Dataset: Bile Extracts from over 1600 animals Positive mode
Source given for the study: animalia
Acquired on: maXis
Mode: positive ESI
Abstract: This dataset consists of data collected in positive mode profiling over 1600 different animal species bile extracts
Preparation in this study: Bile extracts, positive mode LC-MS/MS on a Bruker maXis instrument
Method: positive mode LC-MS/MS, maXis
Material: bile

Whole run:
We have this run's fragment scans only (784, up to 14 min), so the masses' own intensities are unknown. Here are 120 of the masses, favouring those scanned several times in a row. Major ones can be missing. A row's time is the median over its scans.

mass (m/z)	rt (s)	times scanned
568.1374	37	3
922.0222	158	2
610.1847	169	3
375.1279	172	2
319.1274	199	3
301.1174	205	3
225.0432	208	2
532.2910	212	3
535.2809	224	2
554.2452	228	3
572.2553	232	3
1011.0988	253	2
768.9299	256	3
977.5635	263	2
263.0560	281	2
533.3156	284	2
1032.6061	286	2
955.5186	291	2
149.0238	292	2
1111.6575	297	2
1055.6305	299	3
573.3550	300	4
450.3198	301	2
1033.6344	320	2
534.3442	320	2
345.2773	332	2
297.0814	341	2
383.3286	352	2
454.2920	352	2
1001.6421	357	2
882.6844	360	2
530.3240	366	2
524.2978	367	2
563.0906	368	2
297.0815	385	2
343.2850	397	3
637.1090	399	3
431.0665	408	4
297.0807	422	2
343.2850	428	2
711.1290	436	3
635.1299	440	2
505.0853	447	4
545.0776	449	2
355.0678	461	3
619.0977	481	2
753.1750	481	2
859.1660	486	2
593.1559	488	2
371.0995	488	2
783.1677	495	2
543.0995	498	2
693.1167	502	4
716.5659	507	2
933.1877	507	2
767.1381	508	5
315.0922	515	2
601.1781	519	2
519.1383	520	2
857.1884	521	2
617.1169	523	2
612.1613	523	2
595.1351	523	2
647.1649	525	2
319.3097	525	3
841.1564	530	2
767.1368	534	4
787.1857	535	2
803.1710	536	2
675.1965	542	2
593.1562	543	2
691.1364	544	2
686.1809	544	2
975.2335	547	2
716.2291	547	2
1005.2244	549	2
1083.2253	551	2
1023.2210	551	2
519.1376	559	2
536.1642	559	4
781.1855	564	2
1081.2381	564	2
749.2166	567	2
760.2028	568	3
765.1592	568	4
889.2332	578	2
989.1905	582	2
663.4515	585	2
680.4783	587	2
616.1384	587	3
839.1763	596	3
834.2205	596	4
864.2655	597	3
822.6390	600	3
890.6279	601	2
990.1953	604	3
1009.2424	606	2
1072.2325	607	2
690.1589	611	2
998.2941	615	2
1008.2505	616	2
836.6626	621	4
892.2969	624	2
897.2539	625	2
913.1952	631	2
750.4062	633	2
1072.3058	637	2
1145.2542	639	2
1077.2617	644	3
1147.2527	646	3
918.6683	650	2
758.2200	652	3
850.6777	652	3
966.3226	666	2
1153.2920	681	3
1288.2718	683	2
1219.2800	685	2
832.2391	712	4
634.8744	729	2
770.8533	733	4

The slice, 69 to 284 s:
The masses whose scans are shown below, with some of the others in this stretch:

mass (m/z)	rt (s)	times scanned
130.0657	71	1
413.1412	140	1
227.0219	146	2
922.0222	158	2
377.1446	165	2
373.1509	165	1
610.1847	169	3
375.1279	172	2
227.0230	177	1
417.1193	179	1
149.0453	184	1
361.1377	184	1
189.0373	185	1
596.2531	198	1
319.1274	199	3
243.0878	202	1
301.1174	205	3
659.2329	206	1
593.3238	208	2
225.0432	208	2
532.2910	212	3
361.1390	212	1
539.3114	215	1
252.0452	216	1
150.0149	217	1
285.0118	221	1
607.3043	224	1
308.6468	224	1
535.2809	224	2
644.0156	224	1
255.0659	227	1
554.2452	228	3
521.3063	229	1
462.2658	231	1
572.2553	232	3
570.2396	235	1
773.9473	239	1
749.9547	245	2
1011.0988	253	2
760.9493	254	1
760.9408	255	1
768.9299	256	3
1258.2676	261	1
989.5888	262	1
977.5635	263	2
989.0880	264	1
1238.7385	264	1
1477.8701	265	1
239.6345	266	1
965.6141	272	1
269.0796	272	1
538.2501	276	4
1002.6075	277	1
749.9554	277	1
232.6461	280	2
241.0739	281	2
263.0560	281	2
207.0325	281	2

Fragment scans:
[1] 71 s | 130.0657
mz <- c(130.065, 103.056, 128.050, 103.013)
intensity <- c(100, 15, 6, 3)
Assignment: Composition C9H8N+; not identified further. A better scan would help confirm this.

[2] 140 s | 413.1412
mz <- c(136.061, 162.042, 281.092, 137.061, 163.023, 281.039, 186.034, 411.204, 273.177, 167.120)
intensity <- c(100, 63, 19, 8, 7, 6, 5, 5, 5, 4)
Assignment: [M+H]+ of C15H20N6O8; best candidate, uncertain: N6-Threonylcarbamoyladenosine, CC(O)C(NC(=O)Nc1ncnc2c1ncn2C1OC(CO)C(O)C1O)C(=O)O. Likely class: Purine nucleosides.
Peaks:
  137.061 C8H9O2+
Structure candidates for C15H20N6O8 [M+H]+, most likely first:
  N6-Threonylcarbamoyladenosine, CC(O)C(NC(=O)Nc1ncnc2c1ncn2C1OC(CO)C(O)C1O)C(=O)O 0.68
  something else 0.32

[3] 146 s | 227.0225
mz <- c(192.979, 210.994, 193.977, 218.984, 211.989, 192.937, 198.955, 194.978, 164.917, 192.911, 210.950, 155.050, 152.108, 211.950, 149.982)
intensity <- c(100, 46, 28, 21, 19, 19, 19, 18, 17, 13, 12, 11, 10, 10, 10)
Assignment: Likely inorganic or metal-containing ion.

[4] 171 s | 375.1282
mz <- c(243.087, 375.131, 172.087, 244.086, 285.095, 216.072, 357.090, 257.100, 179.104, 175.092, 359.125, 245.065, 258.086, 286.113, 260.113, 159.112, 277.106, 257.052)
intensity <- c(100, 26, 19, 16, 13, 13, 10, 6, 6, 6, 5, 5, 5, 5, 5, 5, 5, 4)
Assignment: C17H19N4O6+; most likely C17H18N4O6 as [M+H]+. No structure assigned. Likely class: Pteridines and derivatives. A better scan would help confirm this.
Peaks:
  172.087 C10H10N3+
  243.087 C12H11N4O2+
  244.086 C16H10N3+
  245.065 C11H9N4O3+
  257.052 C8H9N4O6+
  258.086 C13H12N3O3+
  375.131 C17H19N4O6+ precursor
Structure candidates for C17H18N4O6 [M+H]+, most likely first:
  Cc1cc2nc3c(=O)[nH]c(=O)nc-3n(CC(O)C(O)C(=O)CO)c2cc1C 0.24
  Cc1cc2nc3c(=O)[nH]c(=O)nc-3n(CC3OC(O)C(O)C3O)c2cc1C 0.06
  something else 0.70

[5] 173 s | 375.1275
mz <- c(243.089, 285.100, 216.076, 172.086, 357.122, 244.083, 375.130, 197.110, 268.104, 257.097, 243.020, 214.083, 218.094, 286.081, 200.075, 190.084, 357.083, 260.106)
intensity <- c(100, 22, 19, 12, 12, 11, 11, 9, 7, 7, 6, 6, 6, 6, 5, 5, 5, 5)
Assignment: C17H19N4O6+; most likely C17H18N4O6 as [M+H]+. No structure assigned. Likely class: Pteridines and derivatives. A better scan would help confirm this.
Peaks:
  172.086 C10H10N3+
  214.083 C8H12N3O4+
  216.076 C11H10N3O2+
  218.094 C16H12N+
  244.083 C10H14NO6+
  285.100 C14H13N4O3+ loss of C3H6O3
  286.081 C14H12N3O4+ loss of C3H7NO2
  357.122 C17H17N4O5+ loss of H2O
  375.130 C17H19N4O6+ precursor
Structure candidates for C17H18N4O6 [M+H]+, most likely first:
  Cc1cc2nc3c(=O)[nH]c(=O)nc-3n(CC(O)C(O)C(=O)CO)c2cc1C 0.24
  Cc1cc2nc3c(=O)[nH]c(=O)nc-3n(CC3OC(O)C(O)C3O)c2cc1C 0.06
  something else 0.70

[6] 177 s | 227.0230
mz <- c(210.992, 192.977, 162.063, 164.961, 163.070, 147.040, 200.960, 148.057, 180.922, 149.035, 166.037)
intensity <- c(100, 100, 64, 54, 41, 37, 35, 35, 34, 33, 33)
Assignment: Composition C12H9ClNaO+; not identified further. Another ion of the same compound would help confirm this. Some main peaks are unassigned, so the spectrum may be mixed.

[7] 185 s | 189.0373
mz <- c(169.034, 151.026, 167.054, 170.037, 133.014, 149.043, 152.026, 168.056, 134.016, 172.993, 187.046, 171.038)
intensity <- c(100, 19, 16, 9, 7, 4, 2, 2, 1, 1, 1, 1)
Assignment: Best ion formula, uncertain: C5H10NaO6+. Another ion of the same compound would help confirm this. Some main peaks are unassigned, so the spectrum may be mixed.

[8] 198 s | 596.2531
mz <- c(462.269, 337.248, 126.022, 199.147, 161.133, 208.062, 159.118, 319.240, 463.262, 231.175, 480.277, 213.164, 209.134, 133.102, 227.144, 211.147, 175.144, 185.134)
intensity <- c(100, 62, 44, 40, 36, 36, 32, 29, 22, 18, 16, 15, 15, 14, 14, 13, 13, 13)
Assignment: [M+H]+ of C26H45NO10S2; a weak lead is 3-Sulfocholyltaurine, CC(CCC(=O)NCCS(=O)(=O)O)C1CCC2C3C(O)CC4CC(OS(=O)(=O)O)CCC4(C)C3CC(O)C12C or something close to it. Likely class: Steroids and steroid derivatives.
Peaks:
  126.022 C2H8NO3S+
  133.102 C10H13+
  159.118 C12H15+
  161.133 C12H17+
  185.134 C14H17+
  199.147 C15H19+
  208.062 C7H14NO4S+
  211.147 C16H19+
  213.164 C16H21+
  231.175 C16H23O+
  319.240 C24H31+
Structure candidates for C26H45NO10S2 [M+H]+, most likely first:
  3-Sulfocholyltaurine, CC(CCC(=O)NCCS(=O)(=O)O)C1CCC2C3C(O)CC4CC(OS(=O)(=O)O)CCC4(C)C3CC(O)C12C 0.40
  CC(CCC(=O)NCCS(=O)(=O)O)C1CCC2C3C(OS(=O)(=O)O)CC4CC(O)CCC4(C)C3CC(O)C12C 0.13
  CC(CCC(=O)NCCS(=O)(=O)O)C1CCC2C3C(OS(=O)(=O)O)C(O)C4CC(O)CCC4(C)C3CCC12C 0.06
  something else 0.41

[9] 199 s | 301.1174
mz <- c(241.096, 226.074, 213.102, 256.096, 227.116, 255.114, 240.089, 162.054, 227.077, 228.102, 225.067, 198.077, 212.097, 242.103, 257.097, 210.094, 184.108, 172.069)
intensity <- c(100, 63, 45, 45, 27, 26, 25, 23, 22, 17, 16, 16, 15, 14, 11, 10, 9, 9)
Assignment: C16H17N2O4+; most likely C16H16N2O4 as [M+H]+. No structure assigned.
Peaks:
  162.054 C9H8NO2+
  198.077 C9H12NO4+
  213.102 C13H13N2O+ loss of C3H4O3
  225.067 C13H9N2O2+ loss of C3H8O2
  227.116 C14H15N2O+ loss of C2H2O3
  228.102 C14H14NO2+ loss of C2H3NO2
  241.096 C14H13N2O2+ loss of C2H4O2
  255.114 C15H15N2O2+ loss of CH2O2
  256.096 C15H14NO3+ loss of CH3NO
Structure candidates for C16H16N2O4 [M+H]+, most likely first:
  C=CC1=C(C)C(=CC2=NC(=O)C(CCC(=O)O)=C2C)NC1=O 0.14
  CCc1cc(=O)n(C)c2c1C(=O)C1=C(NC(O)C=C1C)C2=O 0.04
  something else 0.82

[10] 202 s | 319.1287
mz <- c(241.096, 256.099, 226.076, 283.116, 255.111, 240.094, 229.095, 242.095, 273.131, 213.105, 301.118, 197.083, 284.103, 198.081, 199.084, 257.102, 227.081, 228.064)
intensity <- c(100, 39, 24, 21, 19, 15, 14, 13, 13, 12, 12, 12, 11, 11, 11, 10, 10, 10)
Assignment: Best ion formula, uncertain: C16H19N2O5+. Another ion of the same compound would help confirm this.
Peaks:
  228.064 C13H10NO3+ loss of C3H9NO2
  241.096 C14H13N2O2+ loss of C2H6O3
  255.111 C15H15N2O2+ loss of CH2O2 + H2O
  256.099 C15H14NO3+ loss of CH5NO2
  301.118 C16H17N2O4+ loss of H2O

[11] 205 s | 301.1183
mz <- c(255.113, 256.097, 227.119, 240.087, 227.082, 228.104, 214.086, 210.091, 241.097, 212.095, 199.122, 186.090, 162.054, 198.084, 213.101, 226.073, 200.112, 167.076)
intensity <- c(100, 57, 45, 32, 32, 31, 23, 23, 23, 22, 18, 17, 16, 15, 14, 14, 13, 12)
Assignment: C16H17N2O4+; most likely C16H16N2O4 as [M+H]+. No structure assigned.
Peaks:
  162.054 C9H8NO2+
  186.090 C12H12NO+
  199.122 C13H15N2+
  210.091 C14H12NO+ loss of C2H5NO3
  213.101 C13H13N2O+ loss of C3H4O3
  214.086 C13H12NO2+ loss of C3H5NO2
  227.082 C13H11N2O2+ loss of C3H6O2
  227.119 C14H15N2O+ loss of C2H2O3
  241.097 C14H13N2O2+ loss of C2H4O2
  255.113 C15H15N2O2+ loss of CH2O2
  256.097 C15H14NO3+ loss of CH3NO

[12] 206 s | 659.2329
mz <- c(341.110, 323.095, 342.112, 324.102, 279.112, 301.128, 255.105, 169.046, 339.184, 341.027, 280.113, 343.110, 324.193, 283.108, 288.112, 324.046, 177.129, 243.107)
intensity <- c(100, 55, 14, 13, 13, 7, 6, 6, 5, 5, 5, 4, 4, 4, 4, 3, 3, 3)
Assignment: Best ion formula, uncertain: C32H36N4NaO10+.

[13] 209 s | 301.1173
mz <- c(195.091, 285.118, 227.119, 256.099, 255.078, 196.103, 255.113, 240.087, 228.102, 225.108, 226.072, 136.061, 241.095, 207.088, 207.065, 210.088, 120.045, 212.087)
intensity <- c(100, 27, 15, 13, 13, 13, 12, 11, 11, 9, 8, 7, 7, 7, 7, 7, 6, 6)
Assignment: C16H17N2O4+; most likely C16H16N2O4 as [M+H]+. No structure assigned.
Peaks:
  120.045 C7H6NO+
  136.061 C4H10NO4+
  195.091 C13H11N2+
  207.065 C11H11O4+ loss of C5H6N2
  227.119 C14H15N2O+ loss of C2H2O3
  228.102 C14H14NO2+ loss of C2H3NO2
  241.095 C14H13N2O2+ loss of C2H4O2
  255.078 C14H11N2O3+ loss of C2H6O
  255.113 C15H15N2O2+ loss of CH2O2
  256.099 C15H14NO3+ loss of CH3NO

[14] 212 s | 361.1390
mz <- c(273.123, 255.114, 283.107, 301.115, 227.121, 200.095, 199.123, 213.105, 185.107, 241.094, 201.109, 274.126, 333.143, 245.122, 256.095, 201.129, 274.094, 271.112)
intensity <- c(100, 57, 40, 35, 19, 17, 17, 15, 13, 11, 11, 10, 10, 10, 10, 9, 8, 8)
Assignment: C18H21N2O6+; most likely C18H20N2O6 as [M+H]+. No structure assigned.
Peaks:
  185.107 C12H13N2+
  199.123 C13H15N2+
  255.114 C15H15N2O2+
  256.095 C15H14NO3+
  273.123 C15H17N2O3+ loss of C3H4O3
  283.107 C16H15N2O3+ loss of C2H6O3
  301.115 C16H17N2O4+ loss of C2H4O2
  333.143 C17H21N2O5+ loss of CO

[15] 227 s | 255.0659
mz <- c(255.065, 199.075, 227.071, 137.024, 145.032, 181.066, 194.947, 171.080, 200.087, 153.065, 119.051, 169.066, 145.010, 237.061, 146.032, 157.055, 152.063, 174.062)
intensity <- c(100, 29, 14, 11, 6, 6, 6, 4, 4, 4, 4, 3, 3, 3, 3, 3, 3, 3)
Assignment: C15H11O4+; most likely C15H10O4 as [M+H]+. No structure assigned.
Peaks:
  137.024 C7H5O3+
  169.066 C12H9O+ loss of C3H2O3
  171.080 C12H11O+ loss of C3O3
  181.066 C13H9O+ loss of C2H2O3
  199.075 C13H11O2+ loss of C2O2
  227.071 C14H11O3+ loss of CO
  255.065 C15H11O4+ precursor
Structure candidates for C15H10O4 [M+H]+, most likely first:
  Daidzein, O=c1c(-c2ccc(O)cc2)coc2cc(O)ccc12 0.38
  Hispidol, O=C1C(=Cc2ccc(O)cc2)Oc2cc(O)ccc21 0.10
  something else 0.52

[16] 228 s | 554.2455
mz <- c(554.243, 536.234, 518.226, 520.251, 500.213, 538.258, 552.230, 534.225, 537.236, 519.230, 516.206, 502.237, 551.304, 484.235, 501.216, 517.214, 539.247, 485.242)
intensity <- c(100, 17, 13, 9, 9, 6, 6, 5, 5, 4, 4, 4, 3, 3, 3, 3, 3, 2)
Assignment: Losses from the precursor: H2O to 536.234, 2 H2O to 518.226, 3 H2O to 500.213.

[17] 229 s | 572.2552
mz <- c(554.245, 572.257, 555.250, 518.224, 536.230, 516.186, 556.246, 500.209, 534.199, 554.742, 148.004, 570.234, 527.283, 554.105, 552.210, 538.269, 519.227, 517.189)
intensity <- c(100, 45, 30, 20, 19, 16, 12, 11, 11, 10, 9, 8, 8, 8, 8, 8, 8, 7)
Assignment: Losses from the precursor: H2O to 554.245, 3 H2O to 518.224.

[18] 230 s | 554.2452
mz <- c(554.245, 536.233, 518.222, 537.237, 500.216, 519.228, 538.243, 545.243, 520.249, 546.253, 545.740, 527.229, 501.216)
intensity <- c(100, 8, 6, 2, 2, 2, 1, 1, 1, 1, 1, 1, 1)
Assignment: Ranked ion formulas (unconfirmed): C27H42NO7P2+, score 0.81. The first would be C27H41NO7P2 as [M+H]+. Assuming C27H42NO7P2+: assigned product ions: 536.233 C27H40NO6P2+, 527.229 C26H41O7P2+, 518.222 C27H38NO5P2+, 501.216 C24H39O7P2+. Losses from the precursor: H2O to 536.233, 2 H2O to 518.222, 3 H2O to 500.216.

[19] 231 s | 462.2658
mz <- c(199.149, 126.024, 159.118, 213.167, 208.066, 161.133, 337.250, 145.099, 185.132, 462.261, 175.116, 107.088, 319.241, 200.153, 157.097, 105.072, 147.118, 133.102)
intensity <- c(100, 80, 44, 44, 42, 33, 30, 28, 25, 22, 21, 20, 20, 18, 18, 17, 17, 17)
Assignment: Best ion formula, uncertain: C26H40NO4S+.
Peaks:
  105.072 C5H13S+
  133.102 C10H13+
  147.118 C11H15+
  159.118 C12H15+
  161.133 C12H17+
  175.116 C9H19OS+
  185.132 C14H17+
  213.167 C13H25S+
  319.241 C24H31+
  337.250 C24H33O+

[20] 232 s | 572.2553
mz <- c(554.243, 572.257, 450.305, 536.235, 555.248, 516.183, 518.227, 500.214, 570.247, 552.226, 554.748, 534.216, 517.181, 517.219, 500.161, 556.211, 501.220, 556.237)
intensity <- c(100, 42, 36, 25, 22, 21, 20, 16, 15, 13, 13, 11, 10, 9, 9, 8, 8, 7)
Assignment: Losses from the precursor: H2O to 554.243, 2 H2O to 536.235, 3 H2O to 518.227.

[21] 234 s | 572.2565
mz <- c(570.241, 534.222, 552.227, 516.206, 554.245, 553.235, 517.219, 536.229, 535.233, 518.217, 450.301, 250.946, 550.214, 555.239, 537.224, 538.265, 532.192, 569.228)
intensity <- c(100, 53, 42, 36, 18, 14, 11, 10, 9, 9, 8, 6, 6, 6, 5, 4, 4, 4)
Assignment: Ranked ion formulas (unconfirmed): C25H44NNaO10P+, score 0.51. The first would be C25H44NO10P as [M+Na]+. Losses from the precursor: H2O to 554.245.

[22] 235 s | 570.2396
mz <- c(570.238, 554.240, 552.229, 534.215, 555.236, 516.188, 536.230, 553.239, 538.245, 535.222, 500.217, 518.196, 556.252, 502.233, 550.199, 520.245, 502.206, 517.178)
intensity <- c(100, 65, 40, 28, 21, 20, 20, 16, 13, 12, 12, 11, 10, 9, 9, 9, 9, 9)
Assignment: Losses from the precursor: H2O to 552.229.

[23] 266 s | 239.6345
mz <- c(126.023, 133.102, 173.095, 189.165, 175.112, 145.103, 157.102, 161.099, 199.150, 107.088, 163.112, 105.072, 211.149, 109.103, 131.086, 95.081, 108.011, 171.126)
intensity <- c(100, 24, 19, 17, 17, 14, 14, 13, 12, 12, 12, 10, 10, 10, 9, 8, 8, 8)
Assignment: No confident match or formula.

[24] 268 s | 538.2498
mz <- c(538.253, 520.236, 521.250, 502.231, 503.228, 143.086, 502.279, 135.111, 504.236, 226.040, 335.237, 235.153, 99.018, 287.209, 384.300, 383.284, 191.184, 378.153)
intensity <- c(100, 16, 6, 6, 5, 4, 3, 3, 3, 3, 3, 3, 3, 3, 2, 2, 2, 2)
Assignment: Losses from the precursor: 2 H2O to 502.231. Fragments with one fitting formula: 143.086 C11H11+, 135.111 C5H15N2O2+.

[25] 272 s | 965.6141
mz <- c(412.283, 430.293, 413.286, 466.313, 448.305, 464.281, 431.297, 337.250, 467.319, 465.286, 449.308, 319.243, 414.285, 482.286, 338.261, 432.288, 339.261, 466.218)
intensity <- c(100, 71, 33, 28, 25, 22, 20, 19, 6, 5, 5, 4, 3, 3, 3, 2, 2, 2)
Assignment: C54H93O10S2+; most likely C27H46O5S as [2M+H]+. No structure assigned. Likely class: Steroids and steroid derivatives. Another ion of the same compound would help confirm this.
Peaks:
  337.250 C24H33O+

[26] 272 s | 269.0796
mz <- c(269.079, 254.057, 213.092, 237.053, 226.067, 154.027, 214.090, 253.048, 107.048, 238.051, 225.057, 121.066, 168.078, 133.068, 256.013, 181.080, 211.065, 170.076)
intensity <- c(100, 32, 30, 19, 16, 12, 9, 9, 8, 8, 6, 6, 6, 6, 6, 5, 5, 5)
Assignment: C16H13O4+; most likely C16H12O4 as [M+H]+. No structure assigned.

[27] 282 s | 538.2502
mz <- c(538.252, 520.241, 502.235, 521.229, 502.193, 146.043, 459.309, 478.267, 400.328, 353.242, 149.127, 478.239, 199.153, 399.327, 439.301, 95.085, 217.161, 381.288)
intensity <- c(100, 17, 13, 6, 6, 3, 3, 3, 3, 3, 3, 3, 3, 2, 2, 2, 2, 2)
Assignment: Losses from the precursor: H2O to 520.241. Fragments with one fitting formula: 149.127 C6H17N2O2+.

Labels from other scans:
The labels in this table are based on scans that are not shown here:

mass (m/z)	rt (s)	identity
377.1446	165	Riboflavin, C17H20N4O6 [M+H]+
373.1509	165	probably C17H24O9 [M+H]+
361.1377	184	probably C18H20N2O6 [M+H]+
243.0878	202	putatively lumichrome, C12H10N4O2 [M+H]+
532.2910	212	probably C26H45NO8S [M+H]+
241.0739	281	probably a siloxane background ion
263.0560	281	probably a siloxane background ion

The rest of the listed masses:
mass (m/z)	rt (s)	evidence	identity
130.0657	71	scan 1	probably C9H8N+
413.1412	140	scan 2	tentatively N6-Threonylcarbamoyladenosine, C15H20N6O8 [M+H]+
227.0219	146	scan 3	probably an inorganic or metal-containing ion
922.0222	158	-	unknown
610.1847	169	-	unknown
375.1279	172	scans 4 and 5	probably C17H18N4O6 [M+H]+
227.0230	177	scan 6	probably C12H9ClNaO+ (the spectrum may be mixed)
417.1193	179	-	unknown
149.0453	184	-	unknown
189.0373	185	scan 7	tentatively C5H10NaO6+ (the spectrum may be mixed)
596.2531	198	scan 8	tentatively 3-Sulfocholyltaurine or an isomer, C26H45NO10S2 [M+H]+
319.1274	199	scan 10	tentatively C16H19N2O5+
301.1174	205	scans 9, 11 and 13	probably C16H16N2O4 [M+H]+
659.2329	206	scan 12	tentatively C32H36N4NaO10+
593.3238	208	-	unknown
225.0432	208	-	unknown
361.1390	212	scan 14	probably C18H20N2O6 [M+H]+
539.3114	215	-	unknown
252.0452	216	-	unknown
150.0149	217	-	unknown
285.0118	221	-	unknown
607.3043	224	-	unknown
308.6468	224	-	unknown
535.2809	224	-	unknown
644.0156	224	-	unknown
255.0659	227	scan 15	probably C15H10O4 [M+H]+
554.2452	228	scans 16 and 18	unknown
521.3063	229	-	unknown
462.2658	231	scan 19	tentatively C26H40NO4S+
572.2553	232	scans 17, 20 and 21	unknown
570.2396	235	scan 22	unknown
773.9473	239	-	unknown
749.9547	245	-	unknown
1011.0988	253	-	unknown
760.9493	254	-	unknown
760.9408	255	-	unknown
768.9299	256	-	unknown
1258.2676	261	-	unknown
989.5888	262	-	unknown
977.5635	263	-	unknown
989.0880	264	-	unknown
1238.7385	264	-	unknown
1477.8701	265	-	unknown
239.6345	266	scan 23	unknown
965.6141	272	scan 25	probably C27H46O5S [2M+H]+
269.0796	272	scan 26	probably C16H12O4 [M+H]+
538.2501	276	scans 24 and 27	unknown
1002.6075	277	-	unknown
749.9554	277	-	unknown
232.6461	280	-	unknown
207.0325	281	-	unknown